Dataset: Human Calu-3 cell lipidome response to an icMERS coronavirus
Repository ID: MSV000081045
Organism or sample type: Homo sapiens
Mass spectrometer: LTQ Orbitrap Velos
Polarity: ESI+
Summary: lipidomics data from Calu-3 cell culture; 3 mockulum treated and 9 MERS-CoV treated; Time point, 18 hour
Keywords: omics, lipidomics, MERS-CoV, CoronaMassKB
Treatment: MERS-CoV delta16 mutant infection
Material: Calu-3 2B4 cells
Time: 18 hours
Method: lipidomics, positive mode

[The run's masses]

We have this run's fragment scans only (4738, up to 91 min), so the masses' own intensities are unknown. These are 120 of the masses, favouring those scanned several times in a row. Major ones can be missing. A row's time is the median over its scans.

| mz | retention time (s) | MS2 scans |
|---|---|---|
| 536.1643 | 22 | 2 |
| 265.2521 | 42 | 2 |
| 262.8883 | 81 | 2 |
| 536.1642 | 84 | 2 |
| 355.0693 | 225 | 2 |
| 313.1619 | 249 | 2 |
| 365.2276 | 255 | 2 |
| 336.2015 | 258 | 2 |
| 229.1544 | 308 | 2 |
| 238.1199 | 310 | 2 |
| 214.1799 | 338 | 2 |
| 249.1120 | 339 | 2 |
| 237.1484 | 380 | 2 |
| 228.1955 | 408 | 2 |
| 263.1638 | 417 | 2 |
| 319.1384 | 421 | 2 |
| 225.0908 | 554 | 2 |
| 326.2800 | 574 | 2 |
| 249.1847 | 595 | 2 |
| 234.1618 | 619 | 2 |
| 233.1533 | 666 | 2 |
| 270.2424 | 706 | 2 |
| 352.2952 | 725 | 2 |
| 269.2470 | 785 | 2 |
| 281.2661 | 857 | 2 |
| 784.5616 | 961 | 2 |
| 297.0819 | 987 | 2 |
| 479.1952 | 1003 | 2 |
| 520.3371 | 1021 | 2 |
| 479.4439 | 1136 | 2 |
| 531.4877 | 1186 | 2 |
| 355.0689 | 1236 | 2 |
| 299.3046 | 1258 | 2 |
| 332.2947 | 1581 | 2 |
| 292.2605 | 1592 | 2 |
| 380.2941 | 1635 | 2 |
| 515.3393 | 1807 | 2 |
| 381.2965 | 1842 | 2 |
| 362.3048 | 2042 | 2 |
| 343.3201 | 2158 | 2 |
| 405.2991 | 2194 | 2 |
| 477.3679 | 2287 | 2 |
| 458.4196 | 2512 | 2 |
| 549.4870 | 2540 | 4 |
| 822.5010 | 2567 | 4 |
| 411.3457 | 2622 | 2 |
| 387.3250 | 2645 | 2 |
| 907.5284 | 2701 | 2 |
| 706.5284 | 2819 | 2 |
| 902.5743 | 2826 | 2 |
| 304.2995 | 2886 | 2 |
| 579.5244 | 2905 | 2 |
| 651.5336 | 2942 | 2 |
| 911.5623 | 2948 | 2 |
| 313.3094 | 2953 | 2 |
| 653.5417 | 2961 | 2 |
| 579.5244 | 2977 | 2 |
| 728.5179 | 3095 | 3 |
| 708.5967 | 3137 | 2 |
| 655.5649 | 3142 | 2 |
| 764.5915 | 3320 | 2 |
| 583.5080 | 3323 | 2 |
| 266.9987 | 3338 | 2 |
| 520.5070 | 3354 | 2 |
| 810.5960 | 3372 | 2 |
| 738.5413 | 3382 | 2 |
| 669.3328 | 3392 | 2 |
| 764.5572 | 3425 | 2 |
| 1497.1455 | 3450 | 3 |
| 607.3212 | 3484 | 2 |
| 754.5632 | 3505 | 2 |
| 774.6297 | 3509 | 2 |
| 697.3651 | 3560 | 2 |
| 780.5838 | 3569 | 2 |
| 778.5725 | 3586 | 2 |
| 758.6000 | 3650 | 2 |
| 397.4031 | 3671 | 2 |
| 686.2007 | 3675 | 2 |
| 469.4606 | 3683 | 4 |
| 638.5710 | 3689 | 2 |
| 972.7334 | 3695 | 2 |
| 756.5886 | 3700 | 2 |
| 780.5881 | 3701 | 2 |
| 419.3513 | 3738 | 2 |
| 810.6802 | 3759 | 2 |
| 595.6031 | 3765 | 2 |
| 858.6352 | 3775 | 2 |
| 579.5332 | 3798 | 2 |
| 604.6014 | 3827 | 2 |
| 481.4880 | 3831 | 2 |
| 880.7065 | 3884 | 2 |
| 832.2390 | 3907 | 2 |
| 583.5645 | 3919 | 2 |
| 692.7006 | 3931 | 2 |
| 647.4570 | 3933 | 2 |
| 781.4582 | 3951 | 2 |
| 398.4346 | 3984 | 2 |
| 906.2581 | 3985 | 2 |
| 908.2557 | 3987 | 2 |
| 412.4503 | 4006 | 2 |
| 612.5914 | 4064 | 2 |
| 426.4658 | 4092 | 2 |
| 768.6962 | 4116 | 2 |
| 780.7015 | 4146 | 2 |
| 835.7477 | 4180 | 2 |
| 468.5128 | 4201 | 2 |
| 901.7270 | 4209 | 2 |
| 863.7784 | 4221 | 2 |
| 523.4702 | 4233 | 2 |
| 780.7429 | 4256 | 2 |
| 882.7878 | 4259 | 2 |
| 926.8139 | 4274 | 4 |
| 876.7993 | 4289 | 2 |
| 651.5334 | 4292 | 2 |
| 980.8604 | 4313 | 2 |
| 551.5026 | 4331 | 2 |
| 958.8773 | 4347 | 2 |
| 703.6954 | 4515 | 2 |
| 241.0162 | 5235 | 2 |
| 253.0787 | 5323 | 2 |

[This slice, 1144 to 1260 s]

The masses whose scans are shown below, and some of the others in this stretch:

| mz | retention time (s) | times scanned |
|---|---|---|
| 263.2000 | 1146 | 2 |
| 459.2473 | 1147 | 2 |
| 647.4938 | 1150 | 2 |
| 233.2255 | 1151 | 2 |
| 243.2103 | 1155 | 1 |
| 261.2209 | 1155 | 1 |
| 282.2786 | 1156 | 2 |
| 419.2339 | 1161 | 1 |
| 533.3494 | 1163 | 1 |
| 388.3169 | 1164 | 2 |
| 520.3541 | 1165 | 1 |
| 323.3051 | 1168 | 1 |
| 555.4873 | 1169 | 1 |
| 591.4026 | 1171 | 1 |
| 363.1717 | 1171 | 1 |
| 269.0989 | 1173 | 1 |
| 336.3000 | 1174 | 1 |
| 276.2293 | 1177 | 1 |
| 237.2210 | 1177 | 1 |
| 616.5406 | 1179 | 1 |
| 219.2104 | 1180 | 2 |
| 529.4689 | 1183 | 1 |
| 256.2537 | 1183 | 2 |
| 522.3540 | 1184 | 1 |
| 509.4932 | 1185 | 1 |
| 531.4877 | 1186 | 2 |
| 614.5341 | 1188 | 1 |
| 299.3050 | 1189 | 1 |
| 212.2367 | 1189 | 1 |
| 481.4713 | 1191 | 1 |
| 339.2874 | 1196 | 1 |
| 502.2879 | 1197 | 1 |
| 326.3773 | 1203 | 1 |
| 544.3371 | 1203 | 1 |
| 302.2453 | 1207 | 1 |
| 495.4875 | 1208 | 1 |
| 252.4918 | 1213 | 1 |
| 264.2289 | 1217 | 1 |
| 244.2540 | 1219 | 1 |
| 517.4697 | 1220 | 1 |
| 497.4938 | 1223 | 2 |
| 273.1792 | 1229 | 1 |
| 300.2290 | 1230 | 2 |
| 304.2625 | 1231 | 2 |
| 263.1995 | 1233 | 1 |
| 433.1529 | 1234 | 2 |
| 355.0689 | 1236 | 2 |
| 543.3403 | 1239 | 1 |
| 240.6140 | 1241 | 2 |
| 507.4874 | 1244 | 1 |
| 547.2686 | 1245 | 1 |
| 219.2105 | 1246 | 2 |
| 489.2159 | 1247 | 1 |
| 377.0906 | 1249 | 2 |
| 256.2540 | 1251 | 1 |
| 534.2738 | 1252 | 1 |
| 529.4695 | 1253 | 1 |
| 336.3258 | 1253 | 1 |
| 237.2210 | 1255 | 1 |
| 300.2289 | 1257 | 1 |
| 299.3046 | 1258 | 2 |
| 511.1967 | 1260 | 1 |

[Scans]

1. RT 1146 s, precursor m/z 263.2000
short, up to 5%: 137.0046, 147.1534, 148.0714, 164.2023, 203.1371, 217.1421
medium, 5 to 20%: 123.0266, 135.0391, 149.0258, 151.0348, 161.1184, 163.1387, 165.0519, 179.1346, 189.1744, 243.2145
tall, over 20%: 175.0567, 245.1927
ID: The ion is C17H27O2+. A better scan would help confirm this.

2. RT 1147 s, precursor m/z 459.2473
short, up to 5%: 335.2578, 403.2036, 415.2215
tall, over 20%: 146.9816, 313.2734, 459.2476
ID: Tentatively C=COP(=O)(O)OCC(O)COC(=O)CCCCCCCCCCCCCCC or a related isomer (C21H41O7P, [M+Na]+). (p = 0.51).
Fragment ions: 459.2476 C21H41NaO7P+ (precursor); 415.2215 C19H37NaO6P+ loss of C2H4O; 313.2734 C19H37O3+; 146.9816 C2H5NaO4P+
Ranked candidates for C21H41O7P [M+Na]+: C=COP(=O)(O)OCC(O)COC(=O)CCCCCCCCCCCCCCC (0.25); CCCCCCCCCCCCCCCC(=O)OCC(O)COP1(=O)OCCO1 (in silico) (0.10); other (0.65)

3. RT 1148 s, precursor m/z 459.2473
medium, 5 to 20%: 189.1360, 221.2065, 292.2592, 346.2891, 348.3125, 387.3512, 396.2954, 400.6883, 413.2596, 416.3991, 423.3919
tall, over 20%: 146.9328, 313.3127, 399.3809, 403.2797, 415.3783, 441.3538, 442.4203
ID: Best ion formula, uncertain: C21H41NaO7P+. A better scan would help confirm this. Some main peaks are unassigned, so the spectrum may be mixed.

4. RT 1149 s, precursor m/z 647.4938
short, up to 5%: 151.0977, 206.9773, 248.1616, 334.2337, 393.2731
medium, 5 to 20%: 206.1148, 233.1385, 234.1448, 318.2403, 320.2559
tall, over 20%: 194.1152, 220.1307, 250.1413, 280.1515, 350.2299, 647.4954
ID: Ion C36H68N2NaO6+, likely [M+Na]+ of C36H68N2O6; structure open. (p = 0.75).
Fragment ions: 647.4954 C36H68N2NaO6+ (precursor); 350.2299 C18H33NNaO4+; 320.2559 C18H35NNaO2+; 318.2403 C18H33NNaO2+; 280.1515 C13H23NNaO4+; 250.1413 C12H21NNaO3+; 233.1385 C11H21O5+; 220.1307 C11H19NNaO2+; 206.1148 C10H17NNaO2+; 194.1152 C9H17NNaO2+

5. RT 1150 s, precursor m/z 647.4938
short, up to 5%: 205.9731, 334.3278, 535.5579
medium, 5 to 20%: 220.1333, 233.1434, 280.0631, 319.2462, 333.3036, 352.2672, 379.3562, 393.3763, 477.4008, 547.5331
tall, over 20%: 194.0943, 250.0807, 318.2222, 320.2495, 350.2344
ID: Best ion formula, uncertain: C36H68N2NaO6+. A better scan would help confirm this.

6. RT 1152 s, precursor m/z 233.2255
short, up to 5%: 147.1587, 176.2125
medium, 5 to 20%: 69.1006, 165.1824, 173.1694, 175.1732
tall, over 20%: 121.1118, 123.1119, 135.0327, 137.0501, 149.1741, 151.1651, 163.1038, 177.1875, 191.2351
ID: The ion is C17H29+. A better scan would help confirm this. Some main peaks are unassigned, so the spectrum may be mixed.

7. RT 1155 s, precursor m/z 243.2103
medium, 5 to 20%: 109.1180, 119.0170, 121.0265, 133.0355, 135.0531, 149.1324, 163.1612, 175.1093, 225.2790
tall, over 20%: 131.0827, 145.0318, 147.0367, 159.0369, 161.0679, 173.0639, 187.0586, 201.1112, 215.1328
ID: The ion is C18H27+. A better scan would help confirm this. Some main peaks are unassigned, so the spectrum may be mixed.

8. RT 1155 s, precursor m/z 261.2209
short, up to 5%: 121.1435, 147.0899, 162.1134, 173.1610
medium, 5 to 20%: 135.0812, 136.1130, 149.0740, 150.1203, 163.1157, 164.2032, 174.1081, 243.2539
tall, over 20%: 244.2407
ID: Best ion formula, uncertain: C18H29O+. A better scan would help confirm this. Some main peaks are unassigned, so the spectrum may be mixed.

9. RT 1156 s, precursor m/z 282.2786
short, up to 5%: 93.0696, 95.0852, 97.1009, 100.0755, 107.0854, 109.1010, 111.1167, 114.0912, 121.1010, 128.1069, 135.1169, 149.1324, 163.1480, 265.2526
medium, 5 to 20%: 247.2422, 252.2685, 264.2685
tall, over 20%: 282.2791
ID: Likely the lipid SPB 18:1;O2 (C18H37NO2, [M+H-H2O]+). (p = 0.76).
Fragment ions: 282.2791 C18H36NO+ (precursor); 265.2526 C18H33O+ loss of NH3; 264.2685 C18H34N+ loss of H2O; 252.2685 C17H34N+ loss of CH2O; 247.2422 C18H31+ loss of H2O + NH3; 149.1324 C11H17+; 135.1169 C10H15+; 128.1069 C7H14NO+; 121.1010 C9H13+; 114.0912 C6H12NO+; 111.1167 C8H15+; 109.1010 C8H13+; 107.0854 C8H11+; 100.0755 C5H10NO+; 97.1009 C7H13+; 95.0852 C7H11+; 93.0696 C7H9+

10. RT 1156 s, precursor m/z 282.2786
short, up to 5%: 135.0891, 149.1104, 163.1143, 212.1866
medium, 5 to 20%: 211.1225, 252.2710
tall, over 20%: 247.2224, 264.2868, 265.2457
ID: Best ion formula, uncertain: C18H36NO+. Some main peaks are unassigned, so the spectrum may be mixed.

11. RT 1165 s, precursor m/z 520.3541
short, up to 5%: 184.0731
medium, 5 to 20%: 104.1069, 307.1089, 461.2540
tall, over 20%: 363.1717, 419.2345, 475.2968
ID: [M+NH4]+ of C30H47O4P; best candidate, uncertain: bis(2,4-ditert-butylphenyl) ethyl phosphate, CCOP(=O)(Oc1ccc(C(C)(C)C)cc1C(C)(C)C)Oc1ccc(C(C)(C)C)cc1C(C)(C)C. (p = 0.63).
Fragment ions: 475.2968 C28H44O4P+ loss of C2H7N; 419.2345 C24H36O4P+; 363.1717 C20H28O4P+; 307.1089 C16H20O4P+
Ranked candidates for C30H47O4P [M+NH4]+: bis(2,4-ditert-butylphenyl) ethyl phosphate, CCOP(=O)(Oc1ccc(C(C)(C)C)cc1C(C)(C)C)Oc1ccc(C(C)(C)C)cc1C(C)(C)C (0.63); other (0.37)

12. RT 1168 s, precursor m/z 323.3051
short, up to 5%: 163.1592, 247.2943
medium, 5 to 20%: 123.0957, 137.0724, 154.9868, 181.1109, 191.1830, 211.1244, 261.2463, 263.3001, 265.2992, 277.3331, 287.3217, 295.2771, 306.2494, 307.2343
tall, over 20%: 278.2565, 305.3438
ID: Best ion formula, uncertain: C20H39N2O+. A better scan would help confirm this. Some main peaks are unassigned, so the spectrum may be mixed.

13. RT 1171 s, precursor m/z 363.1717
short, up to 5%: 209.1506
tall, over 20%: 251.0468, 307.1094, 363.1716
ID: Ion C20H28O4P+, likely [M+H]+ of C20H27O4P; structure open. (p = 0.72).
Fragment ions: 363.1716 C20H28O4P+ (precursor); 307.1094 C16H20O4P+ loss of C4H8; 251.0468 C12H12O4P+
Ranked candidates for C20H27O4P [M+H]+: bis(4-tert-butylphenyl) hydrogen phosphate, CC(C)(C)c1ccc(OP(=O)(O)Oc2ccc(C(C)(C)C)cc2)cc1 (0.28); bis(2-tert-butylphenyl) hydrogen phosphate, CC(C)(C)c1ccccc1OP(=O)(O)Oc1ccccc1C(C)(C)C (0.08); other (0.64)

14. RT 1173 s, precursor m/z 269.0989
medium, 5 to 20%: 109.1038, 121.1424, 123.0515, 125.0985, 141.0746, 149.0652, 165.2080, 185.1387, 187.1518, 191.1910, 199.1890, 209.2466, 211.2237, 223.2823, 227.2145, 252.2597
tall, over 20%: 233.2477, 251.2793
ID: Best ion formula, uncertain: C17H17OS+. A better scan would help confirm this. Some main peaks are unassigned, so the spectrum may be mixed.

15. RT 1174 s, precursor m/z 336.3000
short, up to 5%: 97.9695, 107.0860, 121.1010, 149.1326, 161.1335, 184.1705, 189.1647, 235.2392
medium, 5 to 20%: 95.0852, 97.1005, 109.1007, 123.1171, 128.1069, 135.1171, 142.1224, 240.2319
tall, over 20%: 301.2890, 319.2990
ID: Ion C20H38N3O+, likely [M+H]+ of C20H37N3O; structure open. A better scan would help confirm this. (p = 0.72).
Fragment ions: 319.2990 C20H37N3+•; 240.2319 C15H30NO+ loss of C5H8N2; 184.1705 C11H22NO+; 149.1326 C11H17+; 142.1224 C8H16NO+; 135.1171 C10H15+; 128.1069 C7H14NO+; 123.1171 C9H15+; 121.1010 C9H13+; 109.1007 C8H13+; 107.0860 C8H11+; 97.1005 C7H13+; 95.0852 C7H11+

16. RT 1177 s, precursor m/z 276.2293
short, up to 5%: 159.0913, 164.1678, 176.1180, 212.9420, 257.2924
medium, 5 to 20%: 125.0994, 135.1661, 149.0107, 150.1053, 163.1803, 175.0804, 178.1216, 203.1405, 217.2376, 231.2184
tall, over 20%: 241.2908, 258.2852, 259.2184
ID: The ion is C16H31NNaO+. This ion alone may not settle the call. Some main peaks are unassigned, so the spectrum may be mixed.

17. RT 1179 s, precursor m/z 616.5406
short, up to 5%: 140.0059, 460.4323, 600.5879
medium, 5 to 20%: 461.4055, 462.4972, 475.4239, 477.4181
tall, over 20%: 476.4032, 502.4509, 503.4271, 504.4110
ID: Best ion formula, uncertain: C36H72NO6+. The selected precursor is its M+2 isotope peak.

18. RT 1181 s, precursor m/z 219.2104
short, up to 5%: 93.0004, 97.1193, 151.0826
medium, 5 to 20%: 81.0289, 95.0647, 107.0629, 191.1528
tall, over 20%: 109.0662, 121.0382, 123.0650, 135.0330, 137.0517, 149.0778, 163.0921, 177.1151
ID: The ion is C16H27+. A better scan would help confirm this. Some main peaks are unassigned, so the spectrum may be mixed.

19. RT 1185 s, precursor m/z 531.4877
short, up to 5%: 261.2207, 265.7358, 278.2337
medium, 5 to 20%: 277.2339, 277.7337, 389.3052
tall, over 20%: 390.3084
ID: Best ion formula, uncertain: C34H63N2O2+. A better scan would help confirm this. Some main peaks are unassigned, so the spectrum may be mixed.

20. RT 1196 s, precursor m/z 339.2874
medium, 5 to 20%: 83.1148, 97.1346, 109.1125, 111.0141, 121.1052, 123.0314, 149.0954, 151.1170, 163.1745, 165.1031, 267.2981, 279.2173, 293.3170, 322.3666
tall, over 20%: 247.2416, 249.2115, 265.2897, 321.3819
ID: Best ion formula, uncertain: C21H39O3+. A better scan would help confirm this. Some main peaks are unassigned, so the spectrum may be mixed.

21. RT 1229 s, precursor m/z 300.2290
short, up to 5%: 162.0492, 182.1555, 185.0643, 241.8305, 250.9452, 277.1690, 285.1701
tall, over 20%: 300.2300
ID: The ion is C18H31NNaO+. This ion alone may not settle the call.

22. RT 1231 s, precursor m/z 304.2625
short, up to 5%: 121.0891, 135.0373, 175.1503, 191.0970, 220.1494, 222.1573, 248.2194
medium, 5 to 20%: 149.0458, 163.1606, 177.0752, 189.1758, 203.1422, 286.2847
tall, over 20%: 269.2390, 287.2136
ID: Best ion formula, uncertain: C20H34NO+. A better scan would help confirm this. Some main peaks are unassigned, so the spectrum may be mixed.

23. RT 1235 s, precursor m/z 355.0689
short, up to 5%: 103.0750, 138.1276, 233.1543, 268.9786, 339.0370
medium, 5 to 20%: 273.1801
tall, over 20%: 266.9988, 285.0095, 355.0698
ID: Likely siloxane background ion. (p = 0.95)

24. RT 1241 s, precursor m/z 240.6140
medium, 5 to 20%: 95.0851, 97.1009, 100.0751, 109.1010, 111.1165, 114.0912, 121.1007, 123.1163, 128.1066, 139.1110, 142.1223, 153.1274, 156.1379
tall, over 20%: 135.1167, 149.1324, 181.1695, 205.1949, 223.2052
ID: Formula: undetermined. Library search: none.

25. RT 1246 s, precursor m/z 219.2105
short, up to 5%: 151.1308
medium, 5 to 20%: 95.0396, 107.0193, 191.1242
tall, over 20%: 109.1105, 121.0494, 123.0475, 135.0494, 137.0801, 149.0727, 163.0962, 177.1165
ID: The ion is C16H27+. A better scan would help confirm this. Some main peaks are unassigned, so the spectrum may be mixed.

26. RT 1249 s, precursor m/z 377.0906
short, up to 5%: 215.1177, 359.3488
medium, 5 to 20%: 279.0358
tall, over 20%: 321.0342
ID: Likely calcium adduct ion: CaC17H21O7+. A better scan would help confirm this. (p = 0.77)

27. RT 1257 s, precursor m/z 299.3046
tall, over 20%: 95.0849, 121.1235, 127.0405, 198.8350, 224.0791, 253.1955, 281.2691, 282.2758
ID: Best ion formula, uncertain: C18H39N2O+.

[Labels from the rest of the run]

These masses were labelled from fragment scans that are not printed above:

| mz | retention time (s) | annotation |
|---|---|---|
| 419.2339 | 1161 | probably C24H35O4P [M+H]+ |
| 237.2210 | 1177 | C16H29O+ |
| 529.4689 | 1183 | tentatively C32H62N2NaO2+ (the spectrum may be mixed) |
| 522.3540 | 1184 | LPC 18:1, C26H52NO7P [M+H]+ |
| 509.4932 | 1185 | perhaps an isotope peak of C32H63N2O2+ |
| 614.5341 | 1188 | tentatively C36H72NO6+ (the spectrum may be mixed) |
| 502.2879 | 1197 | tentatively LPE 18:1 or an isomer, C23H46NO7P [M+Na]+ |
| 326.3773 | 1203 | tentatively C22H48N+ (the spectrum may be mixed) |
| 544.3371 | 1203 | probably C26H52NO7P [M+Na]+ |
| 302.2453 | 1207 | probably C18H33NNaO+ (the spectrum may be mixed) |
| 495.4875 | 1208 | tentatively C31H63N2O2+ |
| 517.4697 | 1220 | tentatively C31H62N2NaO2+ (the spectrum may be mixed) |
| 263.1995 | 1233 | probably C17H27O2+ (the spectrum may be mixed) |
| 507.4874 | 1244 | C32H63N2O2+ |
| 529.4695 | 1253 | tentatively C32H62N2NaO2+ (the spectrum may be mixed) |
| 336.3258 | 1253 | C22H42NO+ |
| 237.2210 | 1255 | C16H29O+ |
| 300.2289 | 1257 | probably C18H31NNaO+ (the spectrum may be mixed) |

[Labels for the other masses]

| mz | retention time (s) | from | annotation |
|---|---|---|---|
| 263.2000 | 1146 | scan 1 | probably C17H27O2+ |
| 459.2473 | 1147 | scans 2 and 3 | tentatively C=COP(=O)(O)OCC(O)COC(=O)CCCCCCCCCCCCCCC or an isomer, C21H41O7P [M+Na]+ |
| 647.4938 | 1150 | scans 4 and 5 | probably C36H68N2O6 [M+Na]+ |
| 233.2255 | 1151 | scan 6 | probably C17H29+ (the spectrum may be mixed) |
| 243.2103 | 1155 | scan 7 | probably C18H27+ (the spectrum may be mixed) |
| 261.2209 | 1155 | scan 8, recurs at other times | tentatively C18H29O+ (the spectrum may be mixed) (perhaps background, or a peak's tail) |
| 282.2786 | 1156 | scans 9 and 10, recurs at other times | likely SPB 18:1;O2, C18H37NO2 [M+H-H2O]+ (perhaps background, or a peak's tail) |
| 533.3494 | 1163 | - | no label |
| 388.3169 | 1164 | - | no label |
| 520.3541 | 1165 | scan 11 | tentatively bis(2,4-ditert-butylphenyl) ethyl phosphate, C30H47O4P [M+NH4]+, usually a lab contaminant |
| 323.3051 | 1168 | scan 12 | tentatively C20H39N2O+ (the spectrum may be mixed) |
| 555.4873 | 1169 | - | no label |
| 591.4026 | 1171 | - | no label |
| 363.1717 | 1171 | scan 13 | probably C20H27O4P [M+H]+ |
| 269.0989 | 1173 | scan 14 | tentatively C17H17OS+ (the spectrum may be mixed) |
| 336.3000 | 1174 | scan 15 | probably C20H37N3O [M+H]+ |
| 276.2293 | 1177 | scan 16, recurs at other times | probably C16H31NNaO+ (the spectrum may be mixed) (perhaps background, or a peak's tail) |
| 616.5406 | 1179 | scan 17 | perhaps an isotope peak of C36H72NO6+ |
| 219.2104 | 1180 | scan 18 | probably C16H27+ (the spectrum may be mixed) |
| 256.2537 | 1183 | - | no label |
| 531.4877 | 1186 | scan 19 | tentatively C34H63N2O2+ (the spectrum may be mixed) |
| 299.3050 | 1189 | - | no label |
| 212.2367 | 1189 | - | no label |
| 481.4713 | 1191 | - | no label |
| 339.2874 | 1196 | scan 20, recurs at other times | tentatively C21H39O3+ (the spectrum may be mixed) (perhaps background, or a peak's tail) |
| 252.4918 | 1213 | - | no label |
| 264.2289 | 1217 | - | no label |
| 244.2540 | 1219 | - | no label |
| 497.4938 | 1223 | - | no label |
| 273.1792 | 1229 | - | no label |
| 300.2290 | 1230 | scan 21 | probably C18H31NNaO+ |
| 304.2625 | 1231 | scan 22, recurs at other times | tentatively C20H34NO+ (the spectrum may be mixed) (perhaps background, or a peak's tail) |
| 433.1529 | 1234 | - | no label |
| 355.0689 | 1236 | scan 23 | probably a siloxane background ion |
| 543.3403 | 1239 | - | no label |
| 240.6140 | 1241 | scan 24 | no label |
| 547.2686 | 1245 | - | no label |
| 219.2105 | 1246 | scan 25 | probably C16H27+ (the spectrum may be mixed) |
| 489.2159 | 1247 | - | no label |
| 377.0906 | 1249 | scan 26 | probably a calcium adduct ion |
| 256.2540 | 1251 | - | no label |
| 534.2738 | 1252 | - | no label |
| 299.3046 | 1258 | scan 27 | tentatively C18H39N2O+ |
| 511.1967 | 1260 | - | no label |